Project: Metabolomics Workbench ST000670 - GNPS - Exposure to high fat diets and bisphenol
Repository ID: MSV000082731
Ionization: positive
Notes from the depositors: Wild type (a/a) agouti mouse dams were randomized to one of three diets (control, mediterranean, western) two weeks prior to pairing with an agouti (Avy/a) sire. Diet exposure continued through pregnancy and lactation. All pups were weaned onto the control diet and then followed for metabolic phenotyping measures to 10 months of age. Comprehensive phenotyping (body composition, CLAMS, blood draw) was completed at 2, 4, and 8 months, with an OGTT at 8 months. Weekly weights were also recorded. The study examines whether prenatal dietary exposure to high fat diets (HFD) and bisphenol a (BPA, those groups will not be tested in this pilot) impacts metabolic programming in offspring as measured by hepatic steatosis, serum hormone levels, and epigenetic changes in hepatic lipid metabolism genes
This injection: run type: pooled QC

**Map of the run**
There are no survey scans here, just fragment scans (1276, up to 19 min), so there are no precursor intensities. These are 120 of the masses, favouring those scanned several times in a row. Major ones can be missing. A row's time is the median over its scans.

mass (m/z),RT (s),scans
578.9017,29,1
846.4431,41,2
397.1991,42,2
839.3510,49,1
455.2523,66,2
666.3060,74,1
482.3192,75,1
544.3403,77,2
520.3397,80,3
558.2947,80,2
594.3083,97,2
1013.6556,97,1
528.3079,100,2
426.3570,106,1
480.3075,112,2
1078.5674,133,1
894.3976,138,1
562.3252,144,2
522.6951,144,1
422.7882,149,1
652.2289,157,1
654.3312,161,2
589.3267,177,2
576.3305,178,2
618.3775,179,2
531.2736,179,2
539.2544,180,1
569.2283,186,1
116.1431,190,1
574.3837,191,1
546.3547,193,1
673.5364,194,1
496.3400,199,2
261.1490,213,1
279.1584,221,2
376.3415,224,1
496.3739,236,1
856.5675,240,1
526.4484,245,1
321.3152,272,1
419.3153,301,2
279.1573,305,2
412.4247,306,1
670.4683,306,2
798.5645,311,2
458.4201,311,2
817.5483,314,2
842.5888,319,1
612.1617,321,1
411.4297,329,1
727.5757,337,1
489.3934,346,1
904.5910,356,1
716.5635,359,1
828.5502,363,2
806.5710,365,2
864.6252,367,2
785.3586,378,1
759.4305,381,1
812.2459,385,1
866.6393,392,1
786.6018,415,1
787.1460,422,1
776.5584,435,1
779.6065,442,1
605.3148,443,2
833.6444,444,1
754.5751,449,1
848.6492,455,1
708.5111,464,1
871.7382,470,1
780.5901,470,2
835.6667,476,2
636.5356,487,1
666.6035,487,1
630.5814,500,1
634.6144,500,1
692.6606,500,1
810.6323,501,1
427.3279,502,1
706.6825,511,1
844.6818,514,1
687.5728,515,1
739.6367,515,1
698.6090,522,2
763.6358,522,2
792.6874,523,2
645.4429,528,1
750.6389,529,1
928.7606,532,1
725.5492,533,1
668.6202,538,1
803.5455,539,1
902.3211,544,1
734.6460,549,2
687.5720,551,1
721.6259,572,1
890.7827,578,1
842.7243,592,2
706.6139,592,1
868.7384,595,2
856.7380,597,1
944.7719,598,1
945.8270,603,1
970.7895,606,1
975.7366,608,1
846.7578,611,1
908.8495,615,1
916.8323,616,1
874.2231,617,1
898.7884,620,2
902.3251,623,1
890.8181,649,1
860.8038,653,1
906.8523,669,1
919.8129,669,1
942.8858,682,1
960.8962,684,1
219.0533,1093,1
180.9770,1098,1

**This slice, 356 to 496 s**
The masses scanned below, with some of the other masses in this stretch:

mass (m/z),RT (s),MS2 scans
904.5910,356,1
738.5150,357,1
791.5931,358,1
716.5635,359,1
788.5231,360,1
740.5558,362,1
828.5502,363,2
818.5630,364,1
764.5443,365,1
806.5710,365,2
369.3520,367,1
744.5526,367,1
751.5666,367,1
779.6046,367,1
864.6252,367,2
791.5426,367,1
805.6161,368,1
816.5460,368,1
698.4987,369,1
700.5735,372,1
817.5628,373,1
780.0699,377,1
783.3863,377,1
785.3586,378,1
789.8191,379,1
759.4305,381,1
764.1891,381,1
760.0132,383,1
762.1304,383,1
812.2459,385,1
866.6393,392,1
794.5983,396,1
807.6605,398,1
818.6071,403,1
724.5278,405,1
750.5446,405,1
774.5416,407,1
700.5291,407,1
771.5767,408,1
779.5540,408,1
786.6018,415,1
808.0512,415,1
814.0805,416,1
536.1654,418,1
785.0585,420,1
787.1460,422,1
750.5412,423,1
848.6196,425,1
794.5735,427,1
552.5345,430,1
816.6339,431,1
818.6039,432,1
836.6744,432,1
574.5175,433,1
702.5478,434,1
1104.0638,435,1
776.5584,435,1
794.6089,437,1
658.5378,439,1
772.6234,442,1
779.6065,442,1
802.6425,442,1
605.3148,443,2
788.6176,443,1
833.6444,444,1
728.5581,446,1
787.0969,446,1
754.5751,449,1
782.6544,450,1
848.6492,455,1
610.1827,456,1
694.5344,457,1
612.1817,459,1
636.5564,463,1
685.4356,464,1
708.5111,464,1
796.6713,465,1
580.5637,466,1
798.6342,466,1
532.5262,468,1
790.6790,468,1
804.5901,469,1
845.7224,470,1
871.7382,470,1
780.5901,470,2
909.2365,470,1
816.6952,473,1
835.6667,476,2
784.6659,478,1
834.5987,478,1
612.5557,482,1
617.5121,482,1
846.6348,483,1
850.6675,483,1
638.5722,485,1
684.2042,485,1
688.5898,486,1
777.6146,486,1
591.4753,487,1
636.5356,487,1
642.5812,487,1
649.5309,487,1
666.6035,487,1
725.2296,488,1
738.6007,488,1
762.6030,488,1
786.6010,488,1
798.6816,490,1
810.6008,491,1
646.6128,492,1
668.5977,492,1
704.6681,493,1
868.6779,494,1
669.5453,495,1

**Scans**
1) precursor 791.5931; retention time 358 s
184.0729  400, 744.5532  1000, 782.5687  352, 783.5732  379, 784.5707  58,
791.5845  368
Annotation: Probably PC 34:2;O, C42H80NO9P, as [M+NH4]+. Estimated probability 0.74.
Peaks:
791.5845 C42H84N2O9P+ precursor
744.5532 C41H79NO8P+ loss of CH5NO
184.0729 C5H15NO4P+

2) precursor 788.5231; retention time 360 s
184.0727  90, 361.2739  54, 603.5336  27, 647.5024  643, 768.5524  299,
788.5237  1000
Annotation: Ion formula C45H75NO8P+; adduct and structure open.

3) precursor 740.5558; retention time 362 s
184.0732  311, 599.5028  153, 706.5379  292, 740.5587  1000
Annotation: Tentative composition C42H79NO7P+. This scan alone may not settle the call. Estimated probability 0.79.
Peaks:
740.5587 C42H79NO7P+ precursor
599.5028 C39H67O4+
184.0732 C5H15NO4P+

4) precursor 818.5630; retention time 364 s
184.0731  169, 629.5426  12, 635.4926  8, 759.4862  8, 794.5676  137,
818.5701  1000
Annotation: Likely formula C47H80NO8P ([M+H]+, ion C47H81NO8P+). This scan alone may not settle the call. Estimated probability 0.75.
Peaks:
818.5701 C47H81NO8P+ precursor
184.0731 C5H15NO4P+

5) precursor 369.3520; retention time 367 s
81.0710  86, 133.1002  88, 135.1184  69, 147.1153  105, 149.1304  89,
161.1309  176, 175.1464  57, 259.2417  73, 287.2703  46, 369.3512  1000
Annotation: Ion formula C27H45+; adduct and structure open. This scan alone may not settle the call.

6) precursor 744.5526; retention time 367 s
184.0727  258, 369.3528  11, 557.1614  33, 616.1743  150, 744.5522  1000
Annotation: Tentative composition C41H79NO8P+. Estimated probability 0.86. Likely class: Glycerophospholipids.
Peaks:
744.5522 C41H79NO8P+ precursor
369.3528 C27H45+
184.0727 C5H15NO4P+

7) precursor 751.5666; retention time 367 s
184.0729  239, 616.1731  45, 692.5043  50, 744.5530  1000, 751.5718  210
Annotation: Ion formula C41H81N2NaO6P+; adduct and structure open. Much of the strong signal is not assigned to this ion.

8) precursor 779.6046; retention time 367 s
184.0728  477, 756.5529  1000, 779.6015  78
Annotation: Tentative composition C45H84N2O6P+. Much of the strong signal is not assigned to this ion.

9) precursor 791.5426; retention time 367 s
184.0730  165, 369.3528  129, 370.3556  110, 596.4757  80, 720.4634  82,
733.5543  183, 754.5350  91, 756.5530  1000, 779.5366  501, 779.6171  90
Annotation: Tentative composition C43H78NNaO8P+. What was isolated is the M+1 isotope of that ion.

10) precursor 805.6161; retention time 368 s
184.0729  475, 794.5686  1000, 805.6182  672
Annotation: Ion formula C47H86N2O6P+; adduct and structure open.

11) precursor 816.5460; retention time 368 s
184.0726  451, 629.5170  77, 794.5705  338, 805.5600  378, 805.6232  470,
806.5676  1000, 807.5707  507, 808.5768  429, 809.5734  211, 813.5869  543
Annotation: Tentative composition C45H80NNaO8P+. This ion alone may not settle the call. Much of the strong signal is not assigned to this ion.

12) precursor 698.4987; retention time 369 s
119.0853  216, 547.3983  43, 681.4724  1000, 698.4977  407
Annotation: Tentative composition C42H68NO7+. Estimated probability 0.58.
Possible structures for C42H64O7 [M+NH4]+ (probability):
0.14 CCCCCCCCCCCCCCCCCC(=O)OCC(O)C1OC(c2ccc(C)c(C)c2)OC2COC(c3ccc(C)c(C)c3)OC21
0.86 not listed
Peaks:
698.4977 C42H68NO7+ precursor
681.4724 C42H65O7+ loss of NH3
547.3983 C33H55O6+
119.0853 C9H11+

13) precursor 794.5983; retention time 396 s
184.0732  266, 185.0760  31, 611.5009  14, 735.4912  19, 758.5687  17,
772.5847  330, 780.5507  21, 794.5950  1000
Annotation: Tentative composition C46H83NO7P+. What was isolated is the M+2 isotope of that ion.

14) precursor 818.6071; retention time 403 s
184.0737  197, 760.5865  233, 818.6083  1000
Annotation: Tentative composition C48H85NO7P+. This scan alone may not settle the call.

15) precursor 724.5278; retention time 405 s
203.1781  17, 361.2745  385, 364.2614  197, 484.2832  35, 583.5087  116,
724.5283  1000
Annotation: Tentatively the lipid PE O-36:5 (C41H74NO7P, [M+H]+). Estimated probability 0.59.
Peaks:
724.5283 C41H75NO7P+ precursor
583.5087 C39H67O3+
484.2832 C25H43NO6P+
361.2745 C23H37O3+
203.1781 C15H23+

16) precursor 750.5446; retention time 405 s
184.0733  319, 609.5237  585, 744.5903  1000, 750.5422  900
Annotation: Ion formula C43H77NO7P+; adduct and structure open.

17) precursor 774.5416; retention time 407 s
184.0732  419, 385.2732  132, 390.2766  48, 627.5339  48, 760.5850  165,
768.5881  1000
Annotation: Ion formula C45H77NO7P+; adduct and structure open.

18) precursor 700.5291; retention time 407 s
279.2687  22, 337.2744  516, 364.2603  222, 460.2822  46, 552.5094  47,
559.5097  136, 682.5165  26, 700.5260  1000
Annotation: Tentatively the lipid PE O-34:3 (C39H74NO7P, [M+H]+). Estimated probability 0.57.
Peaks:
700.5260 C39H75NO7P+ precursor
682.5165 C39H73NO6P+ loss of H2O
559.5097 C37H67O3+
460.2822 C23H43NO6P+
364.2603 C18H39NO4P+
337.2744 C21H37O3+
279.2687 C19H35O+

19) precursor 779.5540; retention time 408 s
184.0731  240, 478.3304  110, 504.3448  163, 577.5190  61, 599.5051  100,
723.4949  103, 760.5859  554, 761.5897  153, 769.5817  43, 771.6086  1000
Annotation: Tentative composition C40H80N2O10P+. Much of the strong signal is not assigned to this ion.

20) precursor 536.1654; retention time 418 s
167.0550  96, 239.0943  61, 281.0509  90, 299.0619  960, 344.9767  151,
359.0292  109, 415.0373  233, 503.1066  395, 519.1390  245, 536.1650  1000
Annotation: Likely siloxane background ion. Estimated probability 0.95.

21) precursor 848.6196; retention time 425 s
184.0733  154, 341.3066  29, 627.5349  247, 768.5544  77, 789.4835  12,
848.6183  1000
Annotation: Tentative composition C49H87NO8P+. Estimated probability 0.72. Likely class: Glycerophospholipids.
Peaks:
848.6183 C49H87NO8P+ precursor
768.5544 C43H79NO8P+ loss of C6H8
627.5349 C41H71O4+
341.3066 C21H41O3+
184.0733 C5H15NO4P+

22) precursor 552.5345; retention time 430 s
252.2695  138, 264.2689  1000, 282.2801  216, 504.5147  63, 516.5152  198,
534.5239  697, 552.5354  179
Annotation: The fragments point to ceramide: Cer 18:1;O2/17:0, C35H69NO3, [M+H]+. Double-bond positions are not determined.
Peaks:
552.5354 C35H70NO3+ precursor
534.5239 C35H68NO2+ loss of H2O
516.5152 C35H66NO+ loss of 2 H2O
504.5147 C34H66NO+ loss of CH4O2
282.2801 C18H36NO+
264.2689 C18H34N+
252.2695 C17H34N+

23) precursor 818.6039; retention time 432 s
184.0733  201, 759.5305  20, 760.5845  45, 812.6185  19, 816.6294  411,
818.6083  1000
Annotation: Tentative composition C48H85NO7P+. This scan alone may not settle the call.

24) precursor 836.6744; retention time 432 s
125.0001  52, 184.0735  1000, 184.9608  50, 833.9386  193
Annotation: Tentatively the lipid SM 44:5;O2 (C49H91N2O6P, [M+H]+). What was isolated is the M+1 isotope of that ion. Estimated probability 0.53.

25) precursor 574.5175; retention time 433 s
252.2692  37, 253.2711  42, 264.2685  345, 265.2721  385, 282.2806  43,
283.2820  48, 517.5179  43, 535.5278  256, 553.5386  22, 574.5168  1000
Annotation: Comes out with scan 22, and the two masses fit one molecule, C35H69NO3, as [M+H]+ there and [M+Na]+ here. The ion is then C35H69NNaO3+.

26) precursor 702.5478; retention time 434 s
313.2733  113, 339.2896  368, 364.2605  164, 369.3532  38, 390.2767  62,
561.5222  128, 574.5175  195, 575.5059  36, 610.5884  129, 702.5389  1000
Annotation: Likely formula C39H76NO7P ([M+H]+, ion C39H77NO7P+). Estimated probability 0.88. Likely class: Glycerophospholipids.
Peaks:
702.5389 C39H77NO7P+ precursor
575.5059 C37H67O4+
574.5175 C37H68NO3+
561.5222 C37H69O3+
390.2767 C20H41NO4P+
369.3532 C27H45+
364.2605 C18H39NO4P+
339.2896 C21H39O3+
313.2733 C19H37O3+

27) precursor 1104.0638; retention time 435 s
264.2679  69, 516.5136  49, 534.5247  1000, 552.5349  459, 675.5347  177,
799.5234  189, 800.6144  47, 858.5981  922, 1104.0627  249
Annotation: Comes out with scan 22, and together they fit one molecule, C35H69NO3, as [M+H]+ there and [2M+H]+ here. That would make the ion C70H139N2O6+.

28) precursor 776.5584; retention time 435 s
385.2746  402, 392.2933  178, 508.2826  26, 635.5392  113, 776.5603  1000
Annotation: Tentatively the lipid PE O-40:7 (C45H78NO7P, [M+H]+). Estimated probability 0.51.
Peaks:
776.5603 C45H79NO7P+ precursor
635.5392 C43H71O3+
508.2826 C27H43NO6P+

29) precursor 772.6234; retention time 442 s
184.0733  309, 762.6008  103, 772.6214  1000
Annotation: Likely formula C44H86NO7P ([M+H]+, ion C44H87NO7P+). Estimated probability 0.90. Likely class: Glycerophospholipids.
Peaks:
772.6214 C44H87NO7P+ precursor
184.0733 C5H15NO4P+

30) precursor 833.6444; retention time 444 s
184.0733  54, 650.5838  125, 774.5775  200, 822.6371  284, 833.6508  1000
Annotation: Ion formula C47H91N2NaO6P+; adduct and structure open. Estimated probability 0.91. Likely class: Sphingolipids.
Peaks:
833.6508 C47H91N2NaO6P+ precursor
774.5775 C44H82NNaO6P+ loss of C3H9N

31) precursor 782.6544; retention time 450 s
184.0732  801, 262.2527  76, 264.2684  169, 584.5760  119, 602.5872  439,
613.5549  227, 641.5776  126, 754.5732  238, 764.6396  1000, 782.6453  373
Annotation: Losses from the precursor: H2O to 764.6396, C6H12O6 to 602.5872. No confident formula. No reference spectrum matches.

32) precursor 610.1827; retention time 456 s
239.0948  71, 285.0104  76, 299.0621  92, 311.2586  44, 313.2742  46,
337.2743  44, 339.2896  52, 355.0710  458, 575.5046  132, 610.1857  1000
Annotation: Likely siloxane background ion. This scan alone may not settle the call. Estimated probability 0.93.

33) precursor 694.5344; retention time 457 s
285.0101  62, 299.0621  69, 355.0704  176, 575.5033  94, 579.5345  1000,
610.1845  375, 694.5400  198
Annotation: Tentative composition C37H77NO8P+. This scan alone may not settle the call.

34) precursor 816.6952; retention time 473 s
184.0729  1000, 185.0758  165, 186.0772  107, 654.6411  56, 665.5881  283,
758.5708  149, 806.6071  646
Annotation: Likely formula C46H91N2O6P ([M+NH4]+, ion C46H95N3O6P+). Estimated probability 0.72.

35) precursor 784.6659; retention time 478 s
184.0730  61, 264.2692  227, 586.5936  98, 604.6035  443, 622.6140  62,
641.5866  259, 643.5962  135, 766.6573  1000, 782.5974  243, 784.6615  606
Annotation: Likely formula C46H89NO8 ([M+H]+, ion C46H90NO8+). Estimated probability 0.98. Likely class: Sphingolipids.
Peaks:
784.6615 C46H90NO8+ precursor
766.6573 C46H88NO7+ loss of H2O
641.5866 C43H77O3+
622.6140 C40H80NO3+
604.6035 C40H78NO2+
586.5936 C40H76NO+
264.2692 C18H34N+

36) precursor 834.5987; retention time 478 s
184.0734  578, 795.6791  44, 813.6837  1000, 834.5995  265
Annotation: Level 3: PC 40:6 | C48H84NO8P | [M+H]+.
Peaks:
834.5995 C48H85NO8P+ precursor
184.0734 C5H15NO4P+

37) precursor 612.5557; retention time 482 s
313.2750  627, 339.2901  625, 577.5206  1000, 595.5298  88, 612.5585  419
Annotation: DG 16:0_18:1, C37H70O5, [M+NH4]+; diacylglycerol by its class-specific fragments.
Peaks:
612.5585 C37H74NO5+ precursor
595.5298 C37H71O5+ loss of NH3
577.5206 C37H69O4+ loss of H2O + NH3
339.2901 C21H39O3+
313.2750 C19H37O3+

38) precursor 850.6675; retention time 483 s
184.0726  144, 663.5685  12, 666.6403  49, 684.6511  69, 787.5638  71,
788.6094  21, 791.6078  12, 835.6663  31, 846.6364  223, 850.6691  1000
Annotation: ether phosphatidylcholine; PC O-42:5; C50H92NO7P; [M+H]+.
Peaks:
850.6691 C50H93NO7P+ precursor
666.6403 C42H84NO4+
663.5685 C38H80O6P+
184.0726 C5H15NO4P+

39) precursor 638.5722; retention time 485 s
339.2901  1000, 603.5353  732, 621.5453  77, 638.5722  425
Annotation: Fragments are those of a diacylglycerol. Mass fits DG 18:1_18:1, C39H72O5, as [M+NH4]+.
Peaks:
638.5722 C39H76NO5+ precursor
621.5453 C39H73O5+ loss of NH3
603.5353 C39H71O4+ loss of H2O + NH3
339.2901 C21H39O3+

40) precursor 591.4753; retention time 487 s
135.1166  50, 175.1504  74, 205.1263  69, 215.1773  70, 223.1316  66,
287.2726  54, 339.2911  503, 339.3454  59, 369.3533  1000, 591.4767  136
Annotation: Tentatively Cc1ccc(OCCCCCC(=O)OC2CCC3(C)C(=CCC4C3CCC3(C)C(C(C)CCCC(C)C)CCC43)C2)cc1 or a related isomer (C40H62O3, [M+H]+). Estimated probability 0.51. Likely class: Steroids and steroid derivatives.
Possible structures for C40H62O3 [M+H]+ (probability):
0.22 Cc1ccc(OCCCCCC(=O)OC2CCC3(C)C(=CCC4C3CCC3(C)C(C(C)CCCC(C)C)CCC43)C2)cc1
0.20 CCCCCCOc1ccc(C(=O)OC2CCC3(C)C(=CCC4C3CCC3(C)C(C(C)CCCC(C)C)CCC43)C2)cc1
0.08 CCCCCCCCC1CCC2C3CC=C4CC(OC(=O)Oc5ccc(CCCCCC)cc5)CCC4(C)C3CCC12C
0.05 CCCCCCOc1ccccc1C(=O)OC1CCC2(C)C(=CCC3C2CCC2(C)C(C(C)CCCC(C)C)CCC32)C1
0.45 not listed
Peaks:
591.4767 C40H63O3+ precursor
369.3533 C27H45+
339.2911 C21H39O3+
287.2726 C21H35+
223.1316 C13H19O3+
135.1166 C10H15+

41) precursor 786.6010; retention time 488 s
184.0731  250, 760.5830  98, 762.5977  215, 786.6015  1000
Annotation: phosphatidylcholine; PC 36:2; C44H84NO8P; [M+H]+.
Peaks:
786.6015 C44H85NO8P+ precursor
760.5830 C42H83NO8P+ loss of C2H2
184.0731 C5H15NO4P+

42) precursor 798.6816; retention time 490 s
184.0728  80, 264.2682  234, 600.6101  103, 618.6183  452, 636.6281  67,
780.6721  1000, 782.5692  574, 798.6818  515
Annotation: Likely formula C47H91NO8 ([M+H]+, ion C47H92NO8+). Estimated probability 0.97. Likely class: Sphingolipids.
Peaks:
798.6818 C47H92NO8+ precursor
780.6721 C47H90NO7+ loss of H2O
636.6281 C41H82NO3+
618.6183 C41H80NO2+
600.6101 C41H78NO+
264.2682 C18H34N+

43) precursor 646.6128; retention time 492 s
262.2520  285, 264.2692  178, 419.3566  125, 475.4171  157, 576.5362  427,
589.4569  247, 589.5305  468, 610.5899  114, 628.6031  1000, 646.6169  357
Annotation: Tentatively the lipid Cer 42:3;O2 (C42H79NO3, [M+H]+). Estimated probability 0.53.
Peaks:
646.6169 C42H80NO3+ precursor
628.6031 C42H78NO2+ loss of H2O
610.5899 C42H76NO+ loss of 2 H2O
576.5362 C37H70NO3+ loss of C5H10
475.4171 C31H55O3+
264.2692 C18H34N+
262.2520 C18H32N+

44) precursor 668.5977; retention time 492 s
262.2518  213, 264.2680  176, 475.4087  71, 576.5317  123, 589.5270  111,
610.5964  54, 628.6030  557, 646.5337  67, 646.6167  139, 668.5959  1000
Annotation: Appears at about the same time as scan 43, and together they fit one molecule, C42H79NO3, as [M+H]+ there and [M+Na]+ here. That would make the ion C42H79NNaO3+.
Peaks:
668.5959 C42H79NNaO3+ precursor
610.5964 C42H76NO+

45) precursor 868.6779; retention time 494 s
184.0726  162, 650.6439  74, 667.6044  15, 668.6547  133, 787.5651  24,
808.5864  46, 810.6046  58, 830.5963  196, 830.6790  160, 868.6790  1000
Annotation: [M+H]+ of PC 42:3, C50H94NO8P (rule-based lipid annotation).
Peaks:
868.6790 C50H95NO8P+ precursor
810.6046 C46H85NO8P+ loss of C4H10
668.6547 C42H86NO4+
667.6044 C45H79O3+
650.6439 C42H84NO3+
184.0726 C5H15NO4P+

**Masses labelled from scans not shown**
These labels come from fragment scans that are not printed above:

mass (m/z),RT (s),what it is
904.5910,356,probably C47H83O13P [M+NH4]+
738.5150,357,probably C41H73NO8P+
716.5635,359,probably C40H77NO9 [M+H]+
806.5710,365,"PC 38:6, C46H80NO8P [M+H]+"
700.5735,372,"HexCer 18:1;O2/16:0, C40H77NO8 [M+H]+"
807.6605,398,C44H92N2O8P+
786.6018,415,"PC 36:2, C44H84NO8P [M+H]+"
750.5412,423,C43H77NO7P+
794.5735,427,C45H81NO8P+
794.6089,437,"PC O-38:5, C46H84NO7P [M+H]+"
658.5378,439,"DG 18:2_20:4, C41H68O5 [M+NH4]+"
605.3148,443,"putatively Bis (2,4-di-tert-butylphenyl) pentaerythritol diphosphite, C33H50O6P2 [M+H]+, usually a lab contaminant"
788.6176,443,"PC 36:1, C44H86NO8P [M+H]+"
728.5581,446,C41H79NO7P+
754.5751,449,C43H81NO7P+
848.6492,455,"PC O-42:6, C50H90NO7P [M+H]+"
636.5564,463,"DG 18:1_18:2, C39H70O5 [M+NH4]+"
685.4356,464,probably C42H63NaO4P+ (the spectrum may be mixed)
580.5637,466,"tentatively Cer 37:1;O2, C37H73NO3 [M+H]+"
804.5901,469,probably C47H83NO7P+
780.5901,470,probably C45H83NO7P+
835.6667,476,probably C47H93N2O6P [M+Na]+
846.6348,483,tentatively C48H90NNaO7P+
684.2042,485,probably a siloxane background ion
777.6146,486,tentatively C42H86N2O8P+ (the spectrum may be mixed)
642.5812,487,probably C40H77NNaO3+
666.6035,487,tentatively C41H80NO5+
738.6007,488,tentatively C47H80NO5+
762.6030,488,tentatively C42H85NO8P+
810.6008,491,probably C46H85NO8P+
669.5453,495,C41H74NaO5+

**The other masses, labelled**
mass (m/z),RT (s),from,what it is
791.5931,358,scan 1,"likely PC 34:2;O, C42H80NO9P [M+NH4]+"
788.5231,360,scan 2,probably C45H75NO8P+
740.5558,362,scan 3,tentatively C42H79NO7P+
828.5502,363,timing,probably [M+Na]+ of the molecule that gives 806.5710 (PC 38:6)
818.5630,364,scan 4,probably C47H80NO8P [M+H]+
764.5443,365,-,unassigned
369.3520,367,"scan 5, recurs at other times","probably C27H45+ (perhaps background, or a peak's tail)"
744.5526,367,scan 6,tentatively C41H79NO8P+
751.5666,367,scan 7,probably C41H81N2NaO6P+ (the spectrum may be mixed)
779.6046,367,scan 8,tentatively C45H84N2O6P+ (the spectrum may be mixed)
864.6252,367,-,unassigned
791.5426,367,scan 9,perhaps an isotope peak of C43H78NNaO8P+
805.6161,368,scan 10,probably C47H86N2O6P+
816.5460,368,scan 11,tentatively C45H80NNaO8P+ (the spectrum may be mixed)
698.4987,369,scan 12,tentatively C42H68NO7+
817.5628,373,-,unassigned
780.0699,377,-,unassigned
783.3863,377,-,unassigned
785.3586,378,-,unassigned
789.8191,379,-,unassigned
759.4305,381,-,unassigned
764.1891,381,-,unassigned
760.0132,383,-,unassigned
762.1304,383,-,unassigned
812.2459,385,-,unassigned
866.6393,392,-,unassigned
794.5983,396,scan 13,perhaps an isotope peak of C46H83NO7P+
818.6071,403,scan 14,tentatively C48H85NO7P+
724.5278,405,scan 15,"tentatively PE O-36:5, C41H74NO7P [M+H]+"
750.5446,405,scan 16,probably C43H77NO7P+
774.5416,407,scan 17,probably C45H77NO7P+
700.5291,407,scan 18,"tentatively PE O-34:3, C39H74NO7P [M+H]+"
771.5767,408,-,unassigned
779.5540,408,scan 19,tentatively C40H80N2O10P+ (the spectrum may be mixed)
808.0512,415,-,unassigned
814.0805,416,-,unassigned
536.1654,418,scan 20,probably a siloxane background ion
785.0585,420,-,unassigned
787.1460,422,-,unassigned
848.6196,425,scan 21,tentatively C49H87NO8P+
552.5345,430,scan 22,"Cer 18:1;O2/17:0, C35H69NO3 [M+H]+"
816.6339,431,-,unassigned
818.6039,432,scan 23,tentatively C48H85NO7P+
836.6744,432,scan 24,perhaps an isotope peak of C49H92N2O6P+
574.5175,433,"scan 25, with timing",probably [M+Na]+ of the molecule that gives 552.5345 (Cer 18:1;O2/17:0)
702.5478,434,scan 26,probably C39H76NO7P [M+H]+
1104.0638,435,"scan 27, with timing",probably [2M+H]+ of the molecule that gives 552.5345 (Cer 18:1;O2/17:0)
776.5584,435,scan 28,"tentatively PE O-40:7, C45H78NO7P [M+H]+"
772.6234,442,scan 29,probably C44H86NO7P [M+H]+
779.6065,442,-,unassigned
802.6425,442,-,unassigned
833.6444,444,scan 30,C47H91N2NaO6P+
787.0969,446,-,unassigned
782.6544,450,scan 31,unassigned
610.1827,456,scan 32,probably a siloxane background ion
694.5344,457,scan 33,tentatively C37H77NO8P+
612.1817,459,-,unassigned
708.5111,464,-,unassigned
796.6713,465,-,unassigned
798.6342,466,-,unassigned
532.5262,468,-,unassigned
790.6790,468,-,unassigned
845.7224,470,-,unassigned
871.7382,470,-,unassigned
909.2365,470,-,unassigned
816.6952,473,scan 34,probably C46H91N2O6P [M+NH4]+
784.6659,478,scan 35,probably C46H89NO8 [M+H]+
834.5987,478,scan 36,"PC 40:6, C48H84NO8P [M+H]+"
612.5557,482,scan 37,"DG 16:0_18:1, C37H70O5 [M+NH4]+"
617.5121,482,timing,probably [M+Na]+ of the molecule that gives 612.5557 (DG 16:0_18:1)
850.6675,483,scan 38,"PC O-42:5, C50H92NO7P [M+H]+"
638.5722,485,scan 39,"DG 18:1_18:1, C39H72O5 [M+NH4]+"
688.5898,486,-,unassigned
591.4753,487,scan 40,"tentatively Cc1ccc(OCCCCCC(=O)OC2CCC3(C)C(=CCC4C3CCC3(C)C(C(C)CCCC(C)C)CCC43)C2)cc1 or an isomer, C40H62O3 [M+H]+"
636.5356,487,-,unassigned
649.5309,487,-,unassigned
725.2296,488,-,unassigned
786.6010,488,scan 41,"PC 36:2, C44H84NO8P [M+H]+"
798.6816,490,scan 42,probably C47H91NO8 [M+H]+
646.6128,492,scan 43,"tentatively Cer 42:3;O2, C42H79NO3 [M+H]+"
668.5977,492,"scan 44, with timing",probably [M+Na]+ of the molecule that gives 646.6128 (tentatively Cer 42:3;O2)
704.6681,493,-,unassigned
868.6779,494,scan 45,"PC 42:3, C50H94NO8P [M+H]+"

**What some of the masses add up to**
- At 365 s, 2 masses probably come from one molecule, PC 38:6 (C46H80NO8P): 806.5710 [M+H]+ and 828.5502 [M+Na]+.
- At 430 s, 3 masses probably come from one molecule, Cer 18:1;O2/17:0 (C35H69NO3): 552.5345 [M+H]+, 574.5175 [M+Na]+ and 1104.0638 [2M+H]+.
- At 482 s, 2 masses probably come from one molecule, DG 16:0_18:1 (C37H70O5): 612.5557 [M+NH4]+ and 617.5121 [M+Na]+.
- At 492 s, 2 masses probably come from one molecule, tentatively Cer 42:3;O2 (C42H79NO3): 646.6128 [M+H]+ and 668.5977 [M+Na]+.